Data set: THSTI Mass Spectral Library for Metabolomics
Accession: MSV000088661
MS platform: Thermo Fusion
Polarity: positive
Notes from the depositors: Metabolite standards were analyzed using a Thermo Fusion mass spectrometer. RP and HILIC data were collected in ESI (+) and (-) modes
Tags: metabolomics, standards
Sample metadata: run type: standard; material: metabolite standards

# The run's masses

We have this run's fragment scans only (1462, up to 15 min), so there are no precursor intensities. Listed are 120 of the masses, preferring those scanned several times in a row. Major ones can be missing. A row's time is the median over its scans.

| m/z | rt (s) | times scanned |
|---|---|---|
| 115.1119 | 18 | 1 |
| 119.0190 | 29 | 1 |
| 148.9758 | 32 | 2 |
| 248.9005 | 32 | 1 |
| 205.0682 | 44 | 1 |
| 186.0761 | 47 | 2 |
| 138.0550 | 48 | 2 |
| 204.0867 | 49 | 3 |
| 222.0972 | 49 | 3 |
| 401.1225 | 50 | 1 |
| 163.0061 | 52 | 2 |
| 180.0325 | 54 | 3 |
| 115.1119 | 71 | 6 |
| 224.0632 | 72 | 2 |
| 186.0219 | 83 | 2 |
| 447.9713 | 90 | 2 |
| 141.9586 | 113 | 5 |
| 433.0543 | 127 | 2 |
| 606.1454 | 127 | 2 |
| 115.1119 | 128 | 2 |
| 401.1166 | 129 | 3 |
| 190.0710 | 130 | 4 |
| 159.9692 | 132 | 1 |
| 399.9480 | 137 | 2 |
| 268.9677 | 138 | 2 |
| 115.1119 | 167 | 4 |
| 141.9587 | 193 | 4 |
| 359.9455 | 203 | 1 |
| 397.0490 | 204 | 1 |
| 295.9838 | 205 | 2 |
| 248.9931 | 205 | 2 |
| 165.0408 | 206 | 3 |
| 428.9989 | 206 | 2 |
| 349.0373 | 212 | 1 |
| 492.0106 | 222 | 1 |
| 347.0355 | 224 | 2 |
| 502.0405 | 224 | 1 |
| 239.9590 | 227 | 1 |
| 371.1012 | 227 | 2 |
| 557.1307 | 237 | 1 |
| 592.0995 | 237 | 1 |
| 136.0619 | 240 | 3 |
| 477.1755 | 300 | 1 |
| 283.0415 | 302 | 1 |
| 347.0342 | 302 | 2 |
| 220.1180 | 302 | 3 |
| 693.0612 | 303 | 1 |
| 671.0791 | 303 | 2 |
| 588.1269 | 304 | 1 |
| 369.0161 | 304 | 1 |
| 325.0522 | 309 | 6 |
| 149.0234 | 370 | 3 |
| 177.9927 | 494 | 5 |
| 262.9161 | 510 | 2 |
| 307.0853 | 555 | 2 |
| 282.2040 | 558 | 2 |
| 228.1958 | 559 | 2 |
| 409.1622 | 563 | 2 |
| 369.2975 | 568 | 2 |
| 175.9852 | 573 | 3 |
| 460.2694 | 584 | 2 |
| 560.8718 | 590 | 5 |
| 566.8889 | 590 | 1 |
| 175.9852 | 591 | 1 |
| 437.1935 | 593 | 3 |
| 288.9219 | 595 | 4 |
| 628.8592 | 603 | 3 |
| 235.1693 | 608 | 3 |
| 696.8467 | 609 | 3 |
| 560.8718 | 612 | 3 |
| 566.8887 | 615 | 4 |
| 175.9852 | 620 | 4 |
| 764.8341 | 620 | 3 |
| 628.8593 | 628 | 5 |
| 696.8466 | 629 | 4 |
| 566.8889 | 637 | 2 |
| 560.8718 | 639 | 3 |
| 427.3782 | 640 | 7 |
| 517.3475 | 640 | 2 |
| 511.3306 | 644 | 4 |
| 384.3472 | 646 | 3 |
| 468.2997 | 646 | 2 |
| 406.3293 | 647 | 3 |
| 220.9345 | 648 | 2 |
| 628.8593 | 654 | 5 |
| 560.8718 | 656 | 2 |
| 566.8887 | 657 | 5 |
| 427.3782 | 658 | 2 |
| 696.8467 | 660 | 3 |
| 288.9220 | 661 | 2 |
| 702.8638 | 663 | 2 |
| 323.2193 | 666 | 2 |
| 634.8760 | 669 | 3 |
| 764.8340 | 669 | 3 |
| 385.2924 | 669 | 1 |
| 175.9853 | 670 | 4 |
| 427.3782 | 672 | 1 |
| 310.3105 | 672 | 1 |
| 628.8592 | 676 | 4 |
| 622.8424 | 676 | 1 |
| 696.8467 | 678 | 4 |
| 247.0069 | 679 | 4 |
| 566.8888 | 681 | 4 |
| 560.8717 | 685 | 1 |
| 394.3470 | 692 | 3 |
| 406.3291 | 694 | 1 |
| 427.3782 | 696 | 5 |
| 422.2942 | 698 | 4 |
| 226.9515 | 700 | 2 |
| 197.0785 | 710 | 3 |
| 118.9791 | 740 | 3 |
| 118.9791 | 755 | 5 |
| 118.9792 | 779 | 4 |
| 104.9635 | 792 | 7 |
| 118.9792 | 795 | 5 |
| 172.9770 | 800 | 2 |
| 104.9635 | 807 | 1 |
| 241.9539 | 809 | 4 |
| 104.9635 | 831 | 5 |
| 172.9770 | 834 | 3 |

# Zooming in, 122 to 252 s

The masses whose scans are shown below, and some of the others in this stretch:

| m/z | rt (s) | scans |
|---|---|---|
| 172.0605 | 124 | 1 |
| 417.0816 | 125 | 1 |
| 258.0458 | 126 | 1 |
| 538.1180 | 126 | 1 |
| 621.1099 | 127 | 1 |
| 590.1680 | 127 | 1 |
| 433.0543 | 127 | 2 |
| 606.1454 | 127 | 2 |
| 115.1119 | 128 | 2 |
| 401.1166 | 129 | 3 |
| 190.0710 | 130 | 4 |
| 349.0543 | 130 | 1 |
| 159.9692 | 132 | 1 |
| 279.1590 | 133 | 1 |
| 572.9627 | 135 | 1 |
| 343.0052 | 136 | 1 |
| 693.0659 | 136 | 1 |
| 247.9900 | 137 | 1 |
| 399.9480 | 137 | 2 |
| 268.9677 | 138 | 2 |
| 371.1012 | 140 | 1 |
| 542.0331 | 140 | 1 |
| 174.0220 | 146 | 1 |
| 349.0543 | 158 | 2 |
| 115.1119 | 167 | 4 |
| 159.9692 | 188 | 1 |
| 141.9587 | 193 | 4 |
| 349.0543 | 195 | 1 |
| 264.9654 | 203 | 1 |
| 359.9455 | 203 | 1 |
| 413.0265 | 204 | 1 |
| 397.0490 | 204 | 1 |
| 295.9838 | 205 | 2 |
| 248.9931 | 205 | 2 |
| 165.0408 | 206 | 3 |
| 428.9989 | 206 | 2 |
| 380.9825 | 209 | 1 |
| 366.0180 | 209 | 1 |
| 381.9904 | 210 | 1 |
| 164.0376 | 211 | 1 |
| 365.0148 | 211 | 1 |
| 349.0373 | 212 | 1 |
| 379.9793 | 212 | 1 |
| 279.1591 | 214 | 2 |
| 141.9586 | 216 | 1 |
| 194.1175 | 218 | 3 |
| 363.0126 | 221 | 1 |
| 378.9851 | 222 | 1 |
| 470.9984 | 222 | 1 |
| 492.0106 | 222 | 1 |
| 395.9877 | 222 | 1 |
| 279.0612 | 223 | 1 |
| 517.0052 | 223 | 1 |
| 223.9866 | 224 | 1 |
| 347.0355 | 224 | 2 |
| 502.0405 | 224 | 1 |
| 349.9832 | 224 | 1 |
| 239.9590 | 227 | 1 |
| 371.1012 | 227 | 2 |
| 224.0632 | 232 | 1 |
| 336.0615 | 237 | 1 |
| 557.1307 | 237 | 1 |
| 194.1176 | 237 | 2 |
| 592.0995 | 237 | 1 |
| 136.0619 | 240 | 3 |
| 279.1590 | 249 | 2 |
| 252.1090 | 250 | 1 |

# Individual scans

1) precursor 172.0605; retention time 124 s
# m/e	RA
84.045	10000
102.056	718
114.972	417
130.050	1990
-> The ion is C7H10NO4+. Confidence 0.99.
Fragment ions:
  m/z 84.045 C4H6NO+ (loss of C3H4O3)
  m/z 102.056 C4H8NO2+ (loss of C3H2O2)
  m/z 130.050 C5H8NO3+ (loss of C2H2O)
Chance of each structure:
  1-acetyl-5-oxopyrrolidine-2-carboxylic acid, CC(=O)N1C(=O)CCC1C(=O)O as [M+H]+ 0.12
  N-acetyl-dl-glutamic acid, CC(=O)NC(CCC(=O)O)C(=O)O as [M+H-H2O]+ 0.03
  something else 0.85

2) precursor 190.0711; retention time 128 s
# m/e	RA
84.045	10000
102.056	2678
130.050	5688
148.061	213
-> Likely N-acetyl-dl-glutamic acid, CC(=O)NC(CCC(=O)O)C(=O)O (C7H11NO5, [M+H]+). Confidence 0.87. Likely class: Carboxylic acids and derivatives.
Fragment ions:
  m/z 84.045 C4H6NO+
  m/z 102.056 C4H8NO2+ (loss of C3H4O3)
  m/z 130.050 C5H8NO3+ from *CC(NC(C)=O)C(=O)O
Chance of each structure for C7H11NO5 [M+H]+:
  N-acetyl-dl-glutamic acid, CC(=O)NC(CCC(=O)O)C(=O)O 0.87
  something else 0.13

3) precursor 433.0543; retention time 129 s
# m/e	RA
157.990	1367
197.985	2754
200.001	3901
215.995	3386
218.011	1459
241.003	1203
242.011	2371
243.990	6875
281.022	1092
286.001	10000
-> Probably not a sample metabolite as such: iron adduct ion, FeC14H21N2O10+. Confidence 0.63.

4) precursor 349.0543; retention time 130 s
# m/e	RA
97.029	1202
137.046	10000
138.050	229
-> Tentatively Inosine-5'-monophosphate, O=c1nc[nH]c2c1ncn2C1OC(COP(=O)(O)O)C(O)C1O or a related isomer (C10H13N4O8P, [M+H]+). Confidence 0.57. Likely class: Purine nucleotides.
Fragment ions:
  m/z 97.029 C5H5O2+
  m/z 137.046 C5H5N4O+
Chance of each structure for C10H13N4O8P [M+H]+:
  Inosine-5'-monophosphate, O=c1nc[nH]c2c1ncn2C1OC(COP(=O)(O)O)C(O)C1O 0.33
  something else 0.67

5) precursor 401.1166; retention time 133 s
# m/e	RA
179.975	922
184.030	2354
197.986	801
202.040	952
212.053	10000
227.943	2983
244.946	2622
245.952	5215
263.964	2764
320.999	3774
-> Elutes with scan 2, and the two masses fit one molecule, C7H11NO5, as [M+H]+ there and [2M+Na]+ here. That would make the ion C14H22N2NaO10+.

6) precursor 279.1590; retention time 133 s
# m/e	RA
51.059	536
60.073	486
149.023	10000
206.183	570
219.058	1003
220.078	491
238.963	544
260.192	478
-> Likely formula C16H22O4 ([M+H]+, ion C16H23O4+). Confidence 0.92.
Fragment ions:
  m/z 149.023 C8H5O3+

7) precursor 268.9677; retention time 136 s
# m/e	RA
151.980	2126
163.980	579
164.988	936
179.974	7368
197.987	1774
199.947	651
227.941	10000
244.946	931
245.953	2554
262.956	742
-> Likely inorganic or metal-containing ion. Confidence 0.80.

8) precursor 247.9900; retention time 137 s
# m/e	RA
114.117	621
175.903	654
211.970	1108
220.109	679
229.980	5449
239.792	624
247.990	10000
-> Likely inorganic or metal-containing ion. Confidence 0.65.

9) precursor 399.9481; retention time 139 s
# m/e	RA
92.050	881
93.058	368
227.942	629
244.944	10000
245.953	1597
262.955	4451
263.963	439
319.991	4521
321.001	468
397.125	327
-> Likely inorganic or metal-containing ion. Confidence 0.80.

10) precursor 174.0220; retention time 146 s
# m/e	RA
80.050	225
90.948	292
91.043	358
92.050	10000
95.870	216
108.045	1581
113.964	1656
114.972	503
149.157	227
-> C6H7NO3S, seen as [M+H]+; assigned to Aniline-2-sulfonic acid, Nc1ccccc1S(=O)(=O)O. Confidence 0.92. Likely class: Benzene and substituted derivatives.
Fragment ions:
  m/z 92.050 C6H6N+ from *c1ccccc1N
  m/z 108.045 C6H6NO+ (loss of H2O2S)
  m/z 113.964 C3NO2S+ (loss of C3H8O)
Chance of each structure for C6H7NO3S [M+H]+:
  Aniline-2-sulfonic acid, Nc1ccccc1S(=O)(=O)O 0.92
  1H-azepine-2-sulfonic acid, O=S(=O)(O)C1=CC=CC=CN1 0.03
  something else 0.05

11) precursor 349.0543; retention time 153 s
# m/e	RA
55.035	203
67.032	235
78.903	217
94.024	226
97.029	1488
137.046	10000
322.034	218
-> [M+H]+ of C10H13N4O8P; best candidate, uncertain: Inosine-5'-monophosphate, O=c1nc[nH]c2c1ncn2C1OC(COP(=O)(O)O)C(O)C1O. Confidence 0.56.
Fragment ions:
  m/z 97.029 C5H5O2+
  m/z 137.046 C5H5N4O+
Chance of each structure for C10H13N4O8P [M+H]+:
  Inosine-5'-monophosphate, O=c1nc[nH]c2c1ncn2C1OC(COP(=O)(O)O)C(O)C1O 0.56
  inosine 3'-monophosphate, O=P(O)(O)OC1C(CO)OC(n2cnc3c(O)ncnc32)C1O 0.09
  O=P(O)(O)OCC1OC(n2cnc3nc(O)ncc32)C(O)C1O 0.05
  Inosine 2'-phosphate, O=c1nc[nH]c2c1ncn2C1OC(CO)C(O)C1OP(=O)(O)O 0.04
  something else 0.26

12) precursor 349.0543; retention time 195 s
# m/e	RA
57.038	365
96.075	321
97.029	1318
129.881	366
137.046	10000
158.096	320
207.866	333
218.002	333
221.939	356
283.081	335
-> [M+H]+ of C10H13N4O8P; best candidate, uncertain: Inosine-5'-monophosphate, O=c1nc[nH]c2c1ncn2C1OC(COP(=O)(O)O)C(O)C1O. This scan alone may not settle the call. Confidence 0.56.
Fragment ions:
  m/z 97.029 C5H5O2+
  m/z 137.046 C5H5N4O+
Chance of each structure for C10H13N4O8P [M+H]+:
  Inosine-5'-monophosphate, O=c1nc[nH]c2c1ncn2C1OC(COP(=O)(O)O)C(O)C1O 0.56
  Inosine 2'-phosphate, O=c1nc[nH]c2c1ncn2C1OC(CO)C(O)C1OP(=O)(O)O 0.05
  O=P(O)(O)OCC1OC(n2cnc3nc(O)ncc32)C(O)C1O 0.04
  something else 0.35

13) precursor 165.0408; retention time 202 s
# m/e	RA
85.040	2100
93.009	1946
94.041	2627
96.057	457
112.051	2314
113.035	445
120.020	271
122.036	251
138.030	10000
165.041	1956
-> Putatively Lumazine (C6H4N4O2, [M+H]+): Oc1nc(O)c2nccnc2n1 Isomers are not excluded.
Fragment ions:
  m/z 93.009 C4HN2O+ (loss of C2H4N2O)
  m/z 94.041 C4H4N3+ (loss of C2HNO2)
  m/z 122.036 C5H4N3O+ (loss of HNCO)
  m/z 138.030 C5H4N3O2+ (loss of HCN)
  m/z 165.041 C6H5N4O2+ precursor

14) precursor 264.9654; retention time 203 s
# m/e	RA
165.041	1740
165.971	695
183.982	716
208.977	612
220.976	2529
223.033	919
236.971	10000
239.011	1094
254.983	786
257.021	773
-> Neutral losses: CO to 236.971, CO2 to 220.976.

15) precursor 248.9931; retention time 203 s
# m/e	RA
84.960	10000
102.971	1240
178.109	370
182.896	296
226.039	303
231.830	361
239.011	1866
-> Likely inorganic or metal-containing ion. Confidence 0.80.

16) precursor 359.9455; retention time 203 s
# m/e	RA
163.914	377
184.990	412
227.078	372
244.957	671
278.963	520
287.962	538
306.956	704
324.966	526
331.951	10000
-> Likely inorganic or metal-containing ion. Confidence 0.65.

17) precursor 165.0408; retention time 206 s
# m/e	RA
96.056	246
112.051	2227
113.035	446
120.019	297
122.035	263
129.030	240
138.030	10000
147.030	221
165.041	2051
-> Level 3: C6H4N4O2 | [M+H]+ | Lumazine or isomer | Oc1nc(O)c2nccnc2n1. Belongs to Organoheterocyclic compounds / Pteridines and derivatives.
Fragment ions:
  m/z 122.035 C5H4N3O+ (loss of HNCO)
  m/z 138.030 C5H4N3O2+ (loss of HCN)
  m/z 165.041 C6H5N4O2+ precursor

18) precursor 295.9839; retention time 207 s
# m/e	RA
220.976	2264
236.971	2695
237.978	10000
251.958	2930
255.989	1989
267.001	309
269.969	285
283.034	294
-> Candidate ion formulas, none certain: C9H7NNaO7S+, score 0.20; C8H8Cl2N3O5+, score 0.14.

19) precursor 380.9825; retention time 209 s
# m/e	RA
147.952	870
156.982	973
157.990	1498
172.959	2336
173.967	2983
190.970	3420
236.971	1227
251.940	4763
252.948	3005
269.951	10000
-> Likely inorganic or metal-containing ion. Confidence 0.65.

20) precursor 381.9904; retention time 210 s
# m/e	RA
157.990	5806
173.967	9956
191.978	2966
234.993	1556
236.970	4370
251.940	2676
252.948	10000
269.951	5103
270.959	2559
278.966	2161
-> Likely inorganic or metal-containing ion. Confidence 0.65.

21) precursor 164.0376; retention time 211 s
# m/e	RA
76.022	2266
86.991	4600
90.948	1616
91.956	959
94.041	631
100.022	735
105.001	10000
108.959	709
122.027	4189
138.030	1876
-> Likely formula C5H9NO3S ([M+H]+, ion C5H10NO3S+). Confidence 0.93. Likely class: Carboxylic acids and derivatives.
Fragment ions:
  m/z 76.022 C2H6NS+ (loss of C3H4O3)
  m/z 86.991 C3H3OS+ (loss of C2H7NO2)
  m/z 100.022 C4H6NS+ (loss of CH2O2 + H2O)
  m/z 105.001 C3H5O2S+ (loss of C2H5NO)
  m/z 122.027 C3H8NO2S+ (loss of C2H2O)
Chance of each structure for C5H9NO3S [M+H]+:
  N-acetyl-l-cysteine, CC(=O)NC(CS)C(=O)O 0.33
  something else 0.67

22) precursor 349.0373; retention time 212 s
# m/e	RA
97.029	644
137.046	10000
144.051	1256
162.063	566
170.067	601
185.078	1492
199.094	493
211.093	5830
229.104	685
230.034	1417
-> No confident match or formula.

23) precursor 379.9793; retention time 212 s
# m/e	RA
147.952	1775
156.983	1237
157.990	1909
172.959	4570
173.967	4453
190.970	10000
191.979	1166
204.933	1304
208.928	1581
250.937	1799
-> Likely inorganic or metal-containing ion. Confidence 0.65.

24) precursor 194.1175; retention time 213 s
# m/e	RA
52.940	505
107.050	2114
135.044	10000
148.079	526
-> The ion is C11H16NO2+. Confidence 0.99.
Fragment ions:
  m/z 107.050 C7H7O+ (loss of C4H9NO)
  m/z 135.044 C8H7O2+ (loss of C3H9N)

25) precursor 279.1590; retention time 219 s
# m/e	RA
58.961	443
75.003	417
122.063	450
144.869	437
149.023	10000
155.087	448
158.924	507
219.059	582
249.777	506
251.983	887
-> Likely formula C16H22O4 ([M+H]+, ion C16H23O4+). Confidence 0.93. Likely class: Benzene and substituted derivatives.
Fragment ions:
  m/z 149.023 C8H5O3+

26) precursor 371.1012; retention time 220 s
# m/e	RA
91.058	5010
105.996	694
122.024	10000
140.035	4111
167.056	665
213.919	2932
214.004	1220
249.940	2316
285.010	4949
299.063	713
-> Likely siloxane background ion. This scan alone may not settle the call. Confidence 0.93.

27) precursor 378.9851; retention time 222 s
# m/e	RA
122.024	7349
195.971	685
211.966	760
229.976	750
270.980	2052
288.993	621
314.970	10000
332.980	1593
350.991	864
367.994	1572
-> Likely inorganic or metal-containing ion. Confidence 0.65.

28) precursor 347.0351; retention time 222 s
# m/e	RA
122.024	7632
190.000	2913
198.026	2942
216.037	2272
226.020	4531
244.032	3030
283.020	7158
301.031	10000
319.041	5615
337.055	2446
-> Neutral losses: CO to 319.041, CH2O2 to 301.031, CH2O2 + H2O to 283.020.

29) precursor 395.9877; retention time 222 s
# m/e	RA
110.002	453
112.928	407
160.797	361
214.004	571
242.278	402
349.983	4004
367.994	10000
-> Neutral losses: CO to 367.994, CH2O2 to 349.983. Candidate ion formulas, none certain: C15H11ClN3O4S2+, score 0.28; C11H12NO11P2+, score 0.09.

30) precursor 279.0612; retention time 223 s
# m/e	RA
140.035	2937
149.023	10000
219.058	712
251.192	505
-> Best ion formula, uncertain: C12H11N2O6+. Confidence 0.51.
Fragment ions:
  m/z 140.035 C6H6NO3+
  m/z 149.023 C8H5O3+

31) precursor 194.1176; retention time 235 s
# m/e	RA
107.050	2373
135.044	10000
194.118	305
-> The ion is C11H16NO2+. Confidence 0.99.
Fragment ions:
  m/z 107.050 C7H7O+ (loss of C4H9NO)
  m/z 135.044 C8H7O2+ (loss of C3H9N)
  m/z 194.118 C11H16NO2+ precursor

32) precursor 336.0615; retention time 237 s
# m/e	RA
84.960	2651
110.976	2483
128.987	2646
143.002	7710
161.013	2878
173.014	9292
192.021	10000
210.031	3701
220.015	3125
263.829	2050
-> Candidate ion formulas, none certain: C10H20KNO7P+, score 0.15.

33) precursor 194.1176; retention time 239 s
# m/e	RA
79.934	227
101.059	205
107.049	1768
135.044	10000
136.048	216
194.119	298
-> The ion is C11H16NO2+. Confidence 0.99.
Fragment ions:
  m/z 107.049 C7H7O+ (loss of C4H9NO)
  m/z 135.044 C8H7O2+ (loss of C3H9N)
  m/z 194.119 C11H16NO2+ precursor

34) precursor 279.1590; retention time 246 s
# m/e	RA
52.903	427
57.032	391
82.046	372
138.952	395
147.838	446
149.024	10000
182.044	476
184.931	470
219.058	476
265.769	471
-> Likely formula C16H22O4 ([M+H]+, ion C16H23O4+). Confidence 0.91. Likely class: Benzene and substituted derivatives.
Fragment ions:
  m/z 149.024 C8H5O3+
Chance of each structure for C16H22O4 [M+H]+:
  Octyl hydrogen phthalate, CCCCCCCCOC(=O)c1ccccc1C(=O)O 0.28
  Dibutyl phthalate, CCCCOC(=O)c1ccccc1C(=O)OCCCC 0.06
  Diisobutyl phthalate, CC(C)COC(=O)c1ccccc1C(=O)OCC(C)C 0.06
  2-Methyl butyl propyl phthalate, CCCOC(=O)c1ccccc1C(=O)OCC(C)CC 0.03
  something else 0.57

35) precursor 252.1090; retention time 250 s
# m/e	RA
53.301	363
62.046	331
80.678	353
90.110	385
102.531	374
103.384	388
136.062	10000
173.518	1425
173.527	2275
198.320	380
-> Likely formula C10H13N5O3 ([M+H]+, ion C10H14N5O3+). Confidence 0.77.
Fragment ions:
  m/z 136.062 C5H6N5+
Chance of each structure for C10H13N5O3 [M+H]+:
  cordycepin, Nc1ncnc2c1ncn2C1OC(CO)CC1O 0.27
  5'-deoxyadenosine, CC1OC(n2cnc3c(N)ncnc32)C(O)C1O 0.06
  Deoxyadenosine, Nc1ncnc2c1ncn2C1CC(O)C(CO)O1 0.04
  something else 0.63

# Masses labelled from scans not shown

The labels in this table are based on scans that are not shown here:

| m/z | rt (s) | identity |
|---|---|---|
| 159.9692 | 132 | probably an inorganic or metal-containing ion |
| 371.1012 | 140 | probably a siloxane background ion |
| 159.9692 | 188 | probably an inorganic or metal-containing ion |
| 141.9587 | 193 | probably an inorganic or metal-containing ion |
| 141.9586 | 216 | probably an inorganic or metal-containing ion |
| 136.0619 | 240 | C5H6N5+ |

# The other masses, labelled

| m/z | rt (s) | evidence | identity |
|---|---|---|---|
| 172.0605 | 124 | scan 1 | C7H10NO4+ |
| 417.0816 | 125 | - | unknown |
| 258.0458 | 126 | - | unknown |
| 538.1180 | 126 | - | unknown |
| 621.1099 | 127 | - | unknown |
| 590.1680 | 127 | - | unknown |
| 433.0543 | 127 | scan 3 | probably an iron adduct ion |
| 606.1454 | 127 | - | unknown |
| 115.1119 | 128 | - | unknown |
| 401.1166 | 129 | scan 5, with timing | probably [2M+Na]+ of the molecule that gives 190.0710 (likely N-acetyl-dl-glutamic acid) |
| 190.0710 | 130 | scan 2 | likely N-acetyl-dl-glutamic acid, C7H11NO5 [M+H]+ |
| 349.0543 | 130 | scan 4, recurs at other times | tentatively Inosine-5'-monophosphate or an isomer, C10H13N4O8P [M+H]+ (perhaps background, or a peak's tail) |
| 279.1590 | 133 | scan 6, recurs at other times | probably C16H22O4 [M+H]+ (perhaps background, or a peak's tail) |
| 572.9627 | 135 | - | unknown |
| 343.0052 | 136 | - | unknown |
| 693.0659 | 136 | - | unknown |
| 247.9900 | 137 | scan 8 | probably an inorganic or metal-containing ion |
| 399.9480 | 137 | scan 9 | probably an inorganic or metal-containing ion |
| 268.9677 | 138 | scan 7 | probably an inorganic or metal-containing ion |
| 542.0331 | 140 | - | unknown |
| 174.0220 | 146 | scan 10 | Aniline-2-sulfonic acid, C6H7NO3S [M+H]+ |
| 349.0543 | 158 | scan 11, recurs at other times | tentatively Inosine-5'-monophosphate, C10H13N4O8P [M+H]+ (perhaps background, or a peak's tail) |
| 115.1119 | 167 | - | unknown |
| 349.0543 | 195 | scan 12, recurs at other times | tentatively Inosine-5'-monophosphate, C10H13N4O8P [M+H]+ (perhaps background, or a peak's tail) |
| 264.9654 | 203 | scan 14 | unknown |
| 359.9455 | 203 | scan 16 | probably an inorganic or metal-containing ion |
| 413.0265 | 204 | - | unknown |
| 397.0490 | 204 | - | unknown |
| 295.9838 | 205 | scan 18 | unknown |
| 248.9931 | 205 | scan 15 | probably an inorganic or metal-containing ion |
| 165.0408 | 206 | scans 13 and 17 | putatively Lumazine, C6H4N4O2 [M+H]+ |
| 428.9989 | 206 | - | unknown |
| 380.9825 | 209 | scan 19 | probably an inorganic or metal-containing ion |
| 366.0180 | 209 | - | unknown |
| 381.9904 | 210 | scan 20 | probably an inorganic or metal-containing ion |
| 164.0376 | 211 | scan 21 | probably C5H9NO3S [M+H]+ |
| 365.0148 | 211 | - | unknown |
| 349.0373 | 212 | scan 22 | unknown |
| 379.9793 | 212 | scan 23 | probably an inorganic or metal-containing ion |
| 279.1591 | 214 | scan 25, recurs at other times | probably C16H22O4 [M+H]+ (perhaps background, or a peak's tail) |
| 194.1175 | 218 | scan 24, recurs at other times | C11H16NO2+ (perhaps background, or a peak's tail) |
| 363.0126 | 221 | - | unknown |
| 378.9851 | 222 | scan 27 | probably an inorganic or metal-containing ion |
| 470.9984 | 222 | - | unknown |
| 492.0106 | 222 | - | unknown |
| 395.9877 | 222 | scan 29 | unknown |
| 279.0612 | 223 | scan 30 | tentatively C12H11N2O6+ |
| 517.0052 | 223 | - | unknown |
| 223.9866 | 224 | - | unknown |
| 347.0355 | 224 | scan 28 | unknown |
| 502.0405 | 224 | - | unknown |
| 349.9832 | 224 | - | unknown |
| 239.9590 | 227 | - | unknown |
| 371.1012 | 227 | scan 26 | probably a siloxane background ion |
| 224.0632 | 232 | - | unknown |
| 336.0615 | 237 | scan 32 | unknown |
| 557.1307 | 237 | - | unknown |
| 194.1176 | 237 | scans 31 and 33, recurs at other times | C11H16NO2+ (perhaps background, or a peak's tail) |
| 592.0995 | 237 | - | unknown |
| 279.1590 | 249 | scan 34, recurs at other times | probably C16H22O4 [M+H]+ (perhaps background, or a peak's tail) |
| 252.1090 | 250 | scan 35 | probably C10H13N5O3 [M+H]+ |

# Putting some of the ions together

- At 130 s, 2 masses probably come from one molecule, likely N-acetyl-dl-glutamic acid (C7H11NO5): 190.0710 [M+H]+ and 401.1166 [2M+Na]+.